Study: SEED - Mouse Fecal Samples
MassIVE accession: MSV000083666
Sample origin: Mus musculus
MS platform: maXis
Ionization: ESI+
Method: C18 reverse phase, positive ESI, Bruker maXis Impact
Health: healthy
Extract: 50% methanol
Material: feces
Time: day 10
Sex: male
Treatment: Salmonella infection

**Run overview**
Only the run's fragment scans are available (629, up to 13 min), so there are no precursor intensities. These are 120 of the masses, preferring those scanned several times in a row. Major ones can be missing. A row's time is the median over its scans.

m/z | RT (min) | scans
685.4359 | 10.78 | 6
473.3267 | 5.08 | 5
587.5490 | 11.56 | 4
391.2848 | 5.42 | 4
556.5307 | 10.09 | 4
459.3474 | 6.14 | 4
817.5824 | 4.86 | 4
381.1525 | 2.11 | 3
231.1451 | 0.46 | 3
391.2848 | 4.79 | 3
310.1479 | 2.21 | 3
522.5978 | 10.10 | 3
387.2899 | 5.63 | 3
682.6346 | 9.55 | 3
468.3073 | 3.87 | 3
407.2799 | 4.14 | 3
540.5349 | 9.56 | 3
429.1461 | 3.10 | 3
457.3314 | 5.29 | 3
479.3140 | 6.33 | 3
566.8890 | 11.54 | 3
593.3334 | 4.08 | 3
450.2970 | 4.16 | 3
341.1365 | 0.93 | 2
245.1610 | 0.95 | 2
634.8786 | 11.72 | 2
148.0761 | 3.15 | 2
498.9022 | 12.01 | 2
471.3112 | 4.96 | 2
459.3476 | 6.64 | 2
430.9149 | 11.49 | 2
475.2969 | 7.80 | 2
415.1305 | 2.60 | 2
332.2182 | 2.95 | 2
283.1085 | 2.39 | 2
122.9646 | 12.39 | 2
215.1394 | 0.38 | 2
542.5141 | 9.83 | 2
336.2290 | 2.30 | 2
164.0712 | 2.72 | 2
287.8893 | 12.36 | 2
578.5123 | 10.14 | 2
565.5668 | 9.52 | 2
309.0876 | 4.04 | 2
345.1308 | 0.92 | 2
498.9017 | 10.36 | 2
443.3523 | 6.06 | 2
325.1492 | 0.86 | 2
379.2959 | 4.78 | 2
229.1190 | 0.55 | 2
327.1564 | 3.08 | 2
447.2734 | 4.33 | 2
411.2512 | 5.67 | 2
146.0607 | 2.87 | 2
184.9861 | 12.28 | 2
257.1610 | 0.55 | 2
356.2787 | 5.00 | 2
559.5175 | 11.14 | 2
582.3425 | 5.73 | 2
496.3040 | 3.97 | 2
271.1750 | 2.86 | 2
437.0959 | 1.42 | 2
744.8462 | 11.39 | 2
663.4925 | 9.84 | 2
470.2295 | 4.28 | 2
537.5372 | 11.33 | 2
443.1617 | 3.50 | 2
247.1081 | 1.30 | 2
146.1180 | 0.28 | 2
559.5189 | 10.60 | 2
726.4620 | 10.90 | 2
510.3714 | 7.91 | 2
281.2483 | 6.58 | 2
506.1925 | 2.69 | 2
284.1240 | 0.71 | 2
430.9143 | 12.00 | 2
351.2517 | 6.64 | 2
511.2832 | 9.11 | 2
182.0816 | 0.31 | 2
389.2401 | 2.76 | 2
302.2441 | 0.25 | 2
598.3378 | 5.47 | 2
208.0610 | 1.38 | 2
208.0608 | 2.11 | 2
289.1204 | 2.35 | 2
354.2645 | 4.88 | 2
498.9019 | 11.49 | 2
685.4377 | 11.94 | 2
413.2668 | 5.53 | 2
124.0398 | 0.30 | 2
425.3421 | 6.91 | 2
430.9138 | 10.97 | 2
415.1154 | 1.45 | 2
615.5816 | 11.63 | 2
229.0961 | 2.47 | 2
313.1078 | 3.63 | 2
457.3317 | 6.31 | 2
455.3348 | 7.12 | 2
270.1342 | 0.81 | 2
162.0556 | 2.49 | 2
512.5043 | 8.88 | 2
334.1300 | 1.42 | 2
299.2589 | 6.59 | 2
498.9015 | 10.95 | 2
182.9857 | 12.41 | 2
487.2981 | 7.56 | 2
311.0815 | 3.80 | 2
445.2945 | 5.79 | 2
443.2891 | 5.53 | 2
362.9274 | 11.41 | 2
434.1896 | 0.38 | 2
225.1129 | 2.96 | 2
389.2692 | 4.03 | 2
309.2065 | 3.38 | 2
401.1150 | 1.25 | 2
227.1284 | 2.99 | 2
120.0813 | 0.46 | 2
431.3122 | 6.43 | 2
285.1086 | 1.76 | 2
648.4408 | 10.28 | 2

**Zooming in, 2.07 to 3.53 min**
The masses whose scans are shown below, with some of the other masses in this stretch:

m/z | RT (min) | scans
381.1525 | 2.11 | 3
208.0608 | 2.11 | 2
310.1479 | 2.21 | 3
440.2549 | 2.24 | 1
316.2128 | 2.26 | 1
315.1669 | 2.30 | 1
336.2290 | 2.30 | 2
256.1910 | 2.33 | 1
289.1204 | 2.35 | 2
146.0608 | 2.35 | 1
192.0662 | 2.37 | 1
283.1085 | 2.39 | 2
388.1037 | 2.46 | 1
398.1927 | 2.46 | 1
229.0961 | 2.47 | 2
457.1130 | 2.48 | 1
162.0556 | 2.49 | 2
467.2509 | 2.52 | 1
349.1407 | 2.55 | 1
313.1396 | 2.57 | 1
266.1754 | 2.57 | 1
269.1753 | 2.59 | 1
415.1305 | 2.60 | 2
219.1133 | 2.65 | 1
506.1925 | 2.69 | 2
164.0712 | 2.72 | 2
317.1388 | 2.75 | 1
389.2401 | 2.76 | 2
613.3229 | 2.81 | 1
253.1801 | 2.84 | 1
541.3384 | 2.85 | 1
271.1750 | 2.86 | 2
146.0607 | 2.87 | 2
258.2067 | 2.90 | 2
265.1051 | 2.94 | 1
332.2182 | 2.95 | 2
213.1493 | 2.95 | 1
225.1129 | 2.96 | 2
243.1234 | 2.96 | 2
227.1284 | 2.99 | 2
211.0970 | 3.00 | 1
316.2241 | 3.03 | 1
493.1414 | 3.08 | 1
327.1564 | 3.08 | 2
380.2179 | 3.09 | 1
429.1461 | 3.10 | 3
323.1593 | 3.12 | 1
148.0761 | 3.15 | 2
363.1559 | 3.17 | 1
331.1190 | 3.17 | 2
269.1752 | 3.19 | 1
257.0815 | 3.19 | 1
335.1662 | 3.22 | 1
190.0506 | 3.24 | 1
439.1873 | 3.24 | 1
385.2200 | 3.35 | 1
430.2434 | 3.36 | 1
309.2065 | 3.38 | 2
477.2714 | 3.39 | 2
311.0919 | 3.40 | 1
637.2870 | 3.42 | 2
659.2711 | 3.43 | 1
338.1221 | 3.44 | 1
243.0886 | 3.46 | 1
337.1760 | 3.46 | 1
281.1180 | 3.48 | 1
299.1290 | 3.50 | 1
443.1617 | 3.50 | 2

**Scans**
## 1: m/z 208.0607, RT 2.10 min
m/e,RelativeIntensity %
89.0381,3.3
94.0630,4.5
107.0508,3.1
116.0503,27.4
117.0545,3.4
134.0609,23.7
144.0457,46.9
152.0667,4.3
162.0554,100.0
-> Peaks explained: 162.0554 C9H8NO2+, 144.0457 C9H6NO+, 134.0609 C8H8NO+, 116.0503 C8H6N+. C10H10NO4+; most likely C10H9NO4 as [M+H]+. No structure assigned. Likely class: Indoles and derivatives.
Possible structures for C10H9NO4 [M+H]+ (probability): 2-(7-hydroxy-2-oxo-1,3-dihydroindol-3-yl)acetic acid, O=C(O)CC1C(=O)Nc2c(O)cccc21: 14%; 2-(6-hydroxy-2-oxo-1,3-dihydroindol-3-yl)acetic acid, O=C(O)CC1C(=O)Nc2cc(O)ccc21: 5%; 2-(5-hydroxy-2-oxo-1,3-dihydroindol-3-yl)acetic acid, O=C(O)CC1C(=O)Nc2ccc(O)cc21 (in silico): 3%; other: 78%

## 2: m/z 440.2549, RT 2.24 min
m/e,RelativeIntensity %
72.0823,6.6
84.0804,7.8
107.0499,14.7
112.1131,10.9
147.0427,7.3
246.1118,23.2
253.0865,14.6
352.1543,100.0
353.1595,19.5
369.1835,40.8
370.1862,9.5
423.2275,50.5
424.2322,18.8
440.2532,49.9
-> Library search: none. Formula candidates: C20H39KN3O5+, score 0.88; C23H35N3NaO4+, score 0.09. Top candidate: [M+K]+ of C20H39N3O5. Assuming C20H39KN3O5+: assigned product ions: 423.2275 C20H36KN2O5+, 352.1543 C16H27KNO5+.

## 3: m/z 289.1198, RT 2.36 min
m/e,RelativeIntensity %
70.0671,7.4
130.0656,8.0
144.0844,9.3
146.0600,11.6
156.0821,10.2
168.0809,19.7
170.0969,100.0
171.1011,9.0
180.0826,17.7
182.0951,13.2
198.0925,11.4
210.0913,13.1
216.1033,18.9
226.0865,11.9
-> Assigned product ions: 216.1033 C13H14NO2+, 170.0969 C12H12N+, 168.0809 C12H10N+. C15H17N2O4+; most likely C15H16N2O4 as [M+H]+. No structure assigned.
Possible structures for C15H16N2O4 [M+H]+ (probability): O=C(O)CCC1NC(C(=O)O)Cc2c1[nH]c1ccccc21: 49%; O=C(O)CCC1(C(=O)O)NCCc2c1[nH]c1ccccc21: 9%; other: 42%

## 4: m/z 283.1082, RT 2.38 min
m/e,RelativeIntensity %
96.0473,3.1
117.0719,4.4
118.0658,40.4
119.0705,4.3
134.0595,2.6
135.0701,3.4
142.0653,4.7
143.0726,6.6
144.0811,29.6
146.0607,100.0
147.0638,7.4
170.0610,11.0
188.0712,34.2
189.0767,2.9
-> Assigned product ions: 146.0607 C9H8NO+, 118.0658 C8H8N+. The ion is C16H15N2O3+.
Possible structures for C16H15N2O3 [M]+ (probability): O=C(O)C(Cc1c[nH]c2ccccc12)[n+]1cccc(O)c1 (in silico): 23%; other: 77%

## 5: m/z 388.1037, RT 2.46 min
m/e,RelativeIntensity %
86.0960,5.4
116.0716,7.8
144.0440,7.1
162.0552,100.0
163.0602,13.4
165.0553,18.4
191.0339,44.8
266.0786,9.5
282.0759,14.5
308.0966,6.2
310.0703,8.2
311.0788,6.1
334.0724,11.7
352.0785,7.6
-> Peaks explained: 282.0759 C16H12NO4+, 191.0339 C10H7O4+, 165.0553 C9H9O3+, 162.0552 C9H8NO2+. C19H18NO8+; most likely C19H17NO8 as [M+H]+. No structure assigned.

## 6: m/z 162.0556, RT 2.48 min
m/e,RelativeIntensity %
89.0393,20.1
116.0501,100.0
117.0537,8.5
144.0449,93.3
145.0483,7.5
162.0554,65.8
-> Fragment formulas: 144.0449 C9H6NO+, 116.0501 C8H6N+. The ion is C9H8NO2+.

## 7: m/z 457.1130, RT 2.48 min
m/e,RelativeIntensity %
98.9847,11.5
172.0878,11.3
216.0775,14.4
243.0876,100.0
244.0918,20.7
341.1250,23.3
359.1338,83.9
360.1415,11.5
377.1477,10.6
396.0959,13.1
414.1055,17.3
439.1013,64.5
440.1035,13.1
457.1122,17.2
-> Neutral losses: H2O (water) to 439.1013. Level 3: C17H21N4O9P | [M+H]+ | flavin mononucleotide or isomer | c12nc3cc(C)c(C)cc3n(CC(O)C(O)C(O)COP(=O)(O)O)c-1nc(=O)[nH]c2=O. Class: Flavin nucleotides.

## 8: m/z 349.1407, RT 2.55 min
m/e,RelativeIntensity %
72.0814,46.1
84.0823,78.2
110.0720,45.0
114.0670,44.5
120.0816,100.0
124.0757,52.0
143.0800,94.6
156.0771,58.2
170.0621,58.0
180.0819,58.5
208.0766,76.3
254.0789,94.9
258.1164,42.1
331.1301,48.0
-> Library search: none. No confident formula. Losses from the precursor: H2O to 331.1301. Small ions: 156.0771 C6H10N3O2+, 120.0816 C8H10N+, 72.0814 C4H10N+. Commonly read as 120.0816 (phenylalanine immonium), though other structures fit.

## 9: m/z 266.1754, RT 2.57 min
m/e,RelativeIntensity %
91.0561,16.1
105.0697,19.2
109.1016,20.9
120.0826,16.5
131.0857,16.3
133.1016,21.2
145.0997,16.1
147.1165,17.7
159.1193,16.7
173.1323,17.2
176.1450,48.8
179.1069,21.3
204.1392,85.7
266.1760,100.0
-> Assigned ions: 204.1392 C13H18NO+, 179.1069 C11H15O2+, 176.1450 C12H18N+, 133.1016 C10H13+, 109.1016 C8H13+, 105.0697 C8H9+. The ion is C15H24NO3+.

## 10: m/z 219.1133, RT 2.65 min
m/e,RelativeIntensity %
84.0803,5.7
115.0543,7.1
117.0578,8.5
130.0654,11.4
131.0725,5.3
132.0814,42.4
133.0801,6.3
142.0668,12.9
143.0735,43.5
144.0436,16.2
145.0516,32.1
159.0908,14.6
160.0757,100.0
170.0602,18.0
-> Fragment formulas: 170.0602 C11H8NO+, 160.0757 C10H10NO+, 132.0814 C9H10N+. C12H15N2O2+; most likely C12H14N2O2 as [M+H]+. No structure assigned.

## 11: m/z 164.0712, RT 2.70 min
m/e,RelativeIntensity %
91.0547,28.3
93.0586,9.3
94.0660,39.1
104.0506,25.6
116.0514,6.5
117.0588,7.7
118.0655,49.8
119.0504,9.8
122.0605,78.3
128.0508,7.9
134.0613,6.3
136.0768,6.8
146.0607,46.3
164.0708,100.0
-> Peaks explained: 122.0605 C7H8NO+, 118.0655 C8H8N+. The ion is C9H10NO2+.

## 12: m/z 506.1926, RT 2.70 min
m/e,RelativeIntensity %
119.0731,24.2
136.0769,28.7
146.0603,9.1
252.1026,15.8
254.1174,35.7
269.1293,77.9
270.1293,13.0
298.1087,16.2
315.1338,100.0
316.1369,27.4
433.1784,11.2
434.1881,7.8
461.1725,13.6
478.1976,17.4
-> Peaks explained: 315.1338 C17H19N2O4+, 269.1293 C16H17N2O2+. C27H28N3O7+; most likely C27H27N3O7 as [M+H]+. No structure assigned. Likely class: Carboxylic acids and derivatives.
Possible structures for C27H27N3O7 [M+H]+ (probability): NC1Cc2ccc(O)c(c2)Oc2ccc(cc2)CC(C(=O)O)NC(=O)C(Cc2ccc(O)cc2)NC1=O (in silico): 14%; NC1Cc2ccc(cc2)Oc2cc(ccc2O)CC(C(=O)O)N=C(O)C(Cc2ccc(O)cc2)N=C1O (in silico): 3%; other: 83%

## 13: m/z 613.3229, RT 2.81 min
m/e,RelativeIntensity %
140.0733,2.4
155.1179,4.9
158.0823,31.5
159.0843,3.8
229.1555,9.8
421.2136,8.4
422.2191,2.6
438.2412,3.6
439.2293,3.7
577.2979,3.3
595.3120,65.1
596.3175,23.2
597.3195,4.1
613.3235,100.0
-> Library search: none. No confident formula. Losses from the precursor: H2O to 595.3120. Small ions: 158.0823 C7H12NO3+.

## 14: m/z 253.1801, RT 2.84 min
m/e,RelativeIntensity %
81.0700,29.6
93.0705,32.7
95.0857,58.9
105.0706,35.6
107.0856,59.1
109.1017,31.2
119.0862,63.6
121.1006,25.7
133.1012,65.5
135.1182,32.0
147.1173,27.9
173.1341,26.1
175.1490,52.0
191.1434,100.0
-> Fragments: 191.1434 C13H19O+, 133.1012 C10H13+, 119.0862 C9H11+, 107.0856 C8H11+. The ion is C15H25O3+.

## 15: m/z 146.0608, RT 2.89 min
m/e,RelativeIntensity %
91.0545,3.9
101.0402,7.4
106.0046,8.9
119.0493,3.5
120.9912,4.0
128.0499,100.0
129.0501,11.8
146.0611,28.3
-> The ion is C9H8NO+. Likely class: Isoquinolines and derivatives.

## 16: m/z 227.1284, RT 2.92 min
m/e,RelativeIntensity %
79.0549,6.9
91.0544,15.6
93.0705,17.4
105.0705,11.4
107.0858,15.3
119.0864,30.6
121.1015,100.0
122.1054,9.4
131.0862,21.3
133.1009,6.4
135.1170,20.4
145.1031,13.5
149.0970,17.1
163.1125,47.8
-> Assigned ions: 163.1125 C11H15O+, 121.1015 C9H13+, 119.0864 C9H11+. The ion is C12H19O4+.

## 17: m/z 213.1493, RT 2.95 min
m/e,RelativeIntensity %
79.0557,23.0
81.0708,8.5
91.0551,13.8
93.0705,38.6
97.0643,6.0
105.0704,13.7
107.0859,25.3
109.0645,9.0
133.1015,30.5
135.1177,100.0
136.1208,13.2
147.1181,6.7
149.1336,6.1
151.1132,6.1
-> Peaks explained: 135.1177 C10H15+, 133.1015 C10H13+, 107.0859 C8H11+, 105.0704 C8H9+, 93.0705 C7H9+, 91.0551 C7H7+. The ion is C12H21O3+.

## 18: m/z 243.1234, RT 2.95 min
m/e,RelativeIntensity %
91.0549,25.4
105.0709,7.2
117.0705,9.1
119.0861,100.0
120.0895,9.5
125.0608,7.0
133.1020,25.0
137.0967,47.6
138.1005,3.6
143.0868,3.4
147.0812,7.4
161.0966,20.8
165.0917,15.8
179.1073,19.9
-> Assigned ions: 137.0967 C9H13O+, 119.0861 C9H11+, 91.0549 C7H7+. C12H19O5+; most likely C12H18O5 as [M+H]+. No structure assigned.

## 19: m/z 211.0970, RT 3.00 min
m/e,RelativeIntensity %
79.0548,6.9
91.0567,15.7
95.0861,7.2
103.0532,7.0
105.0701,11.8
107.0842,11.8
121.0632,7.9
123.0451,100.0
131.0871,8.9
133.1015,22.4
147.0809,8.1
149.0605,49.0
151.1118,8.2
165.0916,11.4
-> Assigned ions: 165.0916 C10H13O2+, 149.0605 C9H9O2+, 147.0809 C10H11O+, 133.1015 C10H13+, 123.0451 C7H7O2+, 105.0701 C8H9+. Tentatively O=C(O)CCCCc1cc(O)cc(O)c1 (C11H14O4, [M+H]+).
Possible structures for C11H14O4 [M+H]+ (probability): O=C(O)CCCCc1cc(O)cc(O)c1: 54%; 5-34DiHydroxyPhenylValeric acid, O=C(O)CCCCc1ccc(O)c(O)c1: 6%; other: 40%

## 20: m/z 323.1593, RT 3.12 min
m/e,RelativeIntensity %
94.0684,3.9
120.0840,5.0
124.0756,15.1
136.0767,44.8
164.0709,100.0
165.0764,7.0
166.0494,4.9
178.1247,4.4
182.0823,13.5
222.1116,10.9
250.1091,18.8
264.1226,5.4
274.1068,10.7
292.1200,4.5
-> Fragments: 164.0709 C9H10NO2+, 136.0767 C8H10NO+. The ion is C16H23N2O5+.

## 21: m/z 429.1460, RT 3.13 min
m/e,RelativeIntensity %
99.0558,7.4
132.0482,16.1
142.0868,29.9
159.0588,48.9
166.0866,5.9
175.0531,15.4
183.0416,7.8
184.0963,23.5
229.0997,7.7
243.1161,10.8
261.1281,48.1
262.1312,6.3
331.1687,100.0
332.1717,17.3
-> Fragments: 331.1687 C15H27N2O4S+, 261.1281 C11H21N2O3S+, 175.0531 C7H12O3P+, 159.0588 C6H11N2OS+, 142.0868 C7H12NO2+, 132.0482 C5H10NOS+. C15H30N2O8PS+; most likely C15H29N2O8PS as [M+H]+. No structure assigned. Likely class: Carboxylic acids and derivatives.
Possible structures for C15H29N2O8PS [M+H]+ (probability): butanoyl-4'-phosphopantetheine, CCCC(=O)SCCNC(=O)CCNC(=O)C(O)C(C)(C)COP(=O)(O)O: 48%; other: 52%

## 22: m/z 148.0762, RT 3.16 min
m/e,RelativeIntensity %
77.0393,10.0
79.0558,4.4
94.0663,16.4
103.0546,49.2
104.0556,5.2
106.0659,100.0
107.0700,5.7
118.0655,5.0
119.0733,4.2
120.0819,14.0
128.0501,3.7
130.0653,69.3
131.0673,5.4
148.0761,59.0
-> Peaks explained: 130.0653 C9H8N+, 106.0659 C7H8N+, 103.0546 C8H7+, 94.0663 C6H8N+. The ion is C9H10NO+. Likely class: Quinolines and derivatives.

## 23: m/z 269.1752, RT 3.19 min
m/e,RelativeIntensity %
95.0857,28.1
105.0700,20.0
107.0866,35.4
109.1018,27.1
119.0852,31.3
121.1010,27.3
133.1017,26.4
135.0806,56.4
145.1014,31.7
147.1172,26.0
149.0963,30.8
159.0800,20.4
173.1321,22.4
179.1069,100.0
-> Assigned ions: 179.1069 C11H15O2+, 135.0806 C9H11O+, 107.0866 C8H11+. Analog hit: artemisinin | CC1CCC2C(C)C(=O)OC3OC4(C)CCC1C32OO4 | [M+H]+ | delta -13.9793 | +H2 -O. That gives C15H24O4 ([M+H]+). The scaffold is a hypothesis.

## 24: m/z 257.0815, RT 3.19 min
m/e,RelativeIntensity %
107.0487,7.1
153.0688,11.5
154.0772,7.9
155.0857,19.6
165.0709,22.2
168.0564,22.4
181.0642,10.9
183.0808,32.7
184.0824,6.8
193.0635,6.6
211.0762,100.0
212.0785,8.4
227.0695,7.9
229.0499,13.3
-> Best ion formula, uncertain: C15H13O4+. This ion alone may not settle the call.

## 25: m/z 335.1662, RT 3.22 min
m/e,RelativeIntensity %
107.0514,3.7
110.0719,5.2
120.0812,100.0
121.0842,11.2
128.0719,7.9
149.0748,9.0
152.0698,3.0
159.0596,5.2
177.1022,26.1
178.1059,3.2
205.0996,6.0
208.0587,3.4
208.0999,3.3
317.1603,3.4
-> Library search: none. No confident formula. Small ions: 128.0719 C6H10NO2+, 120.0812 C8H10N+. Commonly read as 120.0812 (phenylalanine immonium), though other structures fit.

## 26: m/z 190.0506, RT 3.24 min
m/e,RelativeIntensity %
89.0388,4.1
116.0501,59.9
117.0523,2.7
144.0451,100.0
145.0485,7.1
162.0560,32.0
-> Losses: CO (carbon monoxide) to 162.0560, CH2O2 (formic acid (or H2O + CO)) to 144.0451. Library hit: Kynurenic acid; C10H7NO3; [M+H]+; O=C(O)c1cc(O)c2ccccc2n1.

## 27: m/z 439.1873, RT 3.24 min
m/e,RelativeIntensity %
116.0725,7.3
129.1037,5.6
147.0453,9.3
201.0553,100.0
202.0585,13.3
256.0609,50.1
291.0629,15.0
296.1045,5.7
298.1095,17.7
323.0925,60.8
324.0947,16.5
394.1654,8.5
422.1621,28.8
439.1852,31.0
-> Assigned ions: 422.1621 C24H24NO6+, 323.0925 C19H15O5+, 298.1095 C17H16NO4+, 291.0629 C13H11N2O6+, 256.0609 C14H10NO4+, 201.0553 C12H9O3+. Best ion formula, uncertain: C24H27N2O6+.

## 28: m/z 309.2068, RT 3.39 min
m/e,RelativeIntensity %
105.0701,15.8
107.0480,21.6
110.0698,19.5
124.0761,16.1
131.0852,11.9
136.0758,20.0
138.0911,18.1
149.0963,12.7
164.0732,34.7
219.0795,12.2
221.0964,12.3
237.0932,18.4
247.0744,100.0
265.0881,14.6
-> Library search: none. No confident formula. Small ions: 131.0852 C10H11+, 105.0701 C8H9+.

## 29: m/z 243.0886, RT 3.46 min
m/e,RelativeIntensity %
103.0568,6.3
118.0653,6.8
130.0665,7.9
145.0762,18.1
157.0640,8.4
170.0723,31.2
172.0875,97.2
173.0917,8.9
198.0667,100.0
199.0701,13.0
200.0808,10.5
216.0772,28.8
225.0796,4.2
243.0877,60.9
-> Fragment formulas: 198.0667 C11H8N3O+, 172.0875 C10H10N3+, 170.0723 C10H8N3+. Neutral formula C12H10N4O2 ([M+H]+); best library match lumichrome, SMILES Cc1cc2nc3[nH]c(=O)[nH]c(=O)c3nc2cc1C. Belongs to Organoheterocyclic compounds > Pteridines and derivatives.

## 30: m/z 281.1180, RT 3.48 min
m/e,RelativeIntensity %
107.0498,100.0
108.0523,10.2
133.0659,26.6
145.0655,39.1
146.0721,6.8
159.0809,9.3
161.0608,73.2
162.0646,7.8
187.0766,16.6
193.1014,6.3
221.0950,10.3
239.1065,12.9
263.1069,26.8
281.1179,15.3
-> Fragment formulas: 263.1069 C18H15O2+, 161.0608 C10H9O2+, 145.0655 C10H9O+, 107.0498 C7H7O+. The ion is C18H17O3+.

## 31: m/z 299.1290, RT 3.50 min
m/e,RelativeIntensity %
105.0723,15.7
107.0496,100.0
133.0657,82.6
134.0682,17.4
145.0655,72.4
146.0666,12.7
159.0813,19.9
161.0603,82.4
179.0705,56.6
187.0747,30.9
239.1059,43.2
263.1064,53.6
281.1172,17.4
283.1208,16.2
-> Assigned ions: 263.1064 C18H15O2+, 179.0705 C10H11O3+, 161.0603 C10H9O2+, 145.0655 C10H9O+, 133.0657 C9H9O+, 107.0496 C7H7O+. The ion is C18H19O4+.

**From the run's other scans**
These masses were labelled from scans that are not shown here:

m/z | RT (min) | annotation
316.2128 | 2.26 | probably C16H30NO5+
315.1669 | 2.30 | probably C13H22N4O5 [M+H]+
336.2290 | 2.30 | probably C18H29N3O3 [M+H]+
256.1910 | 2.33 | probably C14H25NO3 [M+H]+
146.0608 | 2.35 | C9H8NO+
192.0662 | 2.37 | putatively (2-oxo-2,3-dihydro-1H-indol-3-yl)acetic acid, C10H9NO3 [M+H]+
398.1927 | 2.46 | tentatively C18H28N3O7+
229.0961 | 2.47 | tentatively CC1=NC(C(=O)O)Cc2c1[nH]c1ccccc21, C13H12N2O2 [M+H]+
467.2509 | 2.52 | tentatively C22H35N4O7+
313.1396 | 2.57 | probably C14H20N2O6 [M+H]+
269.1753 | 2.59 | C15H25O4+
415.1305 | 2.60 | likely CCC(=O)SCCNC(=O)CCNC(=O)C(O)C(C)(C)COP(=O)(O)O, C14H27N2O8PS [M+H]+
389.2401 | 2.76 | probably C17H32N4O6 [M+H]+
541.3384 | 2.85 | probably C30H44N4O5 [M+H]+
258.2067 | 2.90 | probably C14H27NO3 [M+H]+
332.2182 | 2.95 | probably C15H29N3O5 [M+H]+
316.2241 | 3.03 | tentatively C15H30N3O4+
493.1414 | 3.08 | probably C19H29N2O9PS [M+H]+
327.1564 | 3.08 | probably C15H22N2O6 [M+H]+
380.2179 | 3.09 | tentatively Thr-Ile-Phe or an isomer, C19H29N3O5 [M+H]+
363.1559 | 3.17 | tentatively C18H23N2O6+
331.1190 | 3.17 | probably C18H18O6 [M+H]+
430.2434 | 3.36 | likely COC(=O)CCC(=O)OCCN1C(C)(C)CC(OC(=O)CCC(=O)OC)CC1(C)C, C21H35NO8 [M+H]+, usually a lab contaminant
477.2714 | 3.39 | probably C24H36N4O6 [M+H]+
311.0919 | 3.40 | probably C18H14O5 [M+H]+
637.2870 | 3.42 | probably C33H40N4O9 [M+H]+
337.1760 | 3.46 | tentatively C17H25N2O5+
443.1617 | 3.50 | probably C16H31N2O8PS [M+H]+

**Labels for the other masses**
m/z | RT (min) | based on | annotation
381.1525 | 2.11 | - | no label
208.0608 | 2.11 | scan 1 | probably C10H9NO4 [M+H]+
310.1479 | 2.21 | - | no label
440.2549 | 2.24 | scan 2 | no label
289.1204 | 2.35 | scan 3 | probably C15H16N2O4 [M+H]+
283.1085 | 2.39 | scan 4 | C16H15N2O3+
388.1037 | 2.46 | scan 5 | probably C19H17NO8 [M+H]+
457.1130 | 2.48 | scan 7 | tentatively flavin mononucleotide or an isomer, C17H21N4O9P [M+H]+
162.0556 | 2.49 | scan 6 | C9H8NO2+
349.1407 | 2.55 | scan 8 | no label
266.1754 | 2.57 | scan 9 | C15H24NO3+
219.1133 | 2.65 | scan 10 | probably C12H14N2O2 [M+H]+
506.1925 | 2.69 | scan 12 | probably C27H27N3O7 [M+H]+
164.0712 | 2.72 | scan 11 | C9H10NO2+
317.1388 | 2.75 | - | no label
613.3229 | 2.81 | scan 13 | no label
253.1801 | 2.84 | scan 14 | C15H25O3+
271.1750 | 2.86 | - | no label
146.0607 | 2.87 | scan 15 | C9H8NO+
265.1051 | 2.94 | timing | probably [M+Na]+ of the molecule that gives 243.1234 (C12H18O5)
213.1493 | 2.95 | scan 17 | C12H21O3+
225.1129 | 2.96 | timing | probably [M+H-H2O]+ of the molecule that gives 243.1234 (C12H18O5)
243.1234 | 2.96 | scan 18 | probably C12H18O5 [M+H]+
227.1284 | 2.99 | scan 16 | C12H19O4+
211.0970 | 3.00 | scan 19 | tentatively O=C(O)CCCCc1cc(O)cc(O)c1, C11H14O4 [M+H]+
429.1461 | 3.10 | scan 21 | probably C15H29N2O8PS [M+H]+
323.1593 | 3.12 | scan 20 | C16H23N2O5+
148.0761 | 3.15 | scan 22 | C9H10NO+
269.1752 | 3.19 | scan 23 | probably C15H24O4 [M+H]+
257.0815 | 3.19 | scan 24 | tentatively C15H13O4+
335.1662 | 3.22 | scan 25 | no label
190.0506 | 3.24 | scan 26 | putatively Kynurenic acid, C10H7NO3 [M+H]+
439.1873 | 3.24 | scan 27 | tentatively C24H27N2O6+
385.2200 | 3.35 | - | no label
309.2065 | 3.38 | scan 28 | no label
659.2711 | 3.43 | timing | probably [M+Na]+ of the molecule that gives 637.2870 (C33H40N4O9)
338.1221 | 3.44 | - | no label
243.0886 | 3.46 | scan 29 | putatively lumichrome, C12H10N4O2 [M+H]+
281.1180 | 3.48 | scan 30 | C18H17O3+
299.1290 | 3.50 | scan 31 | C18H19O4+

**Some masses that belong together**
- At 2.96 min, 3 masses probably come from one molecule, C12H18O5: 243.1234 [M+H]+, 265.1051 [M+Na]+ and 225.1129 [M+H-H2O]+.
- At 3.42 min, 2 masses probably come from one molecule, C33H40N4O9: 637.2870 [M+H]+ and 659.2711 [M+Na]+.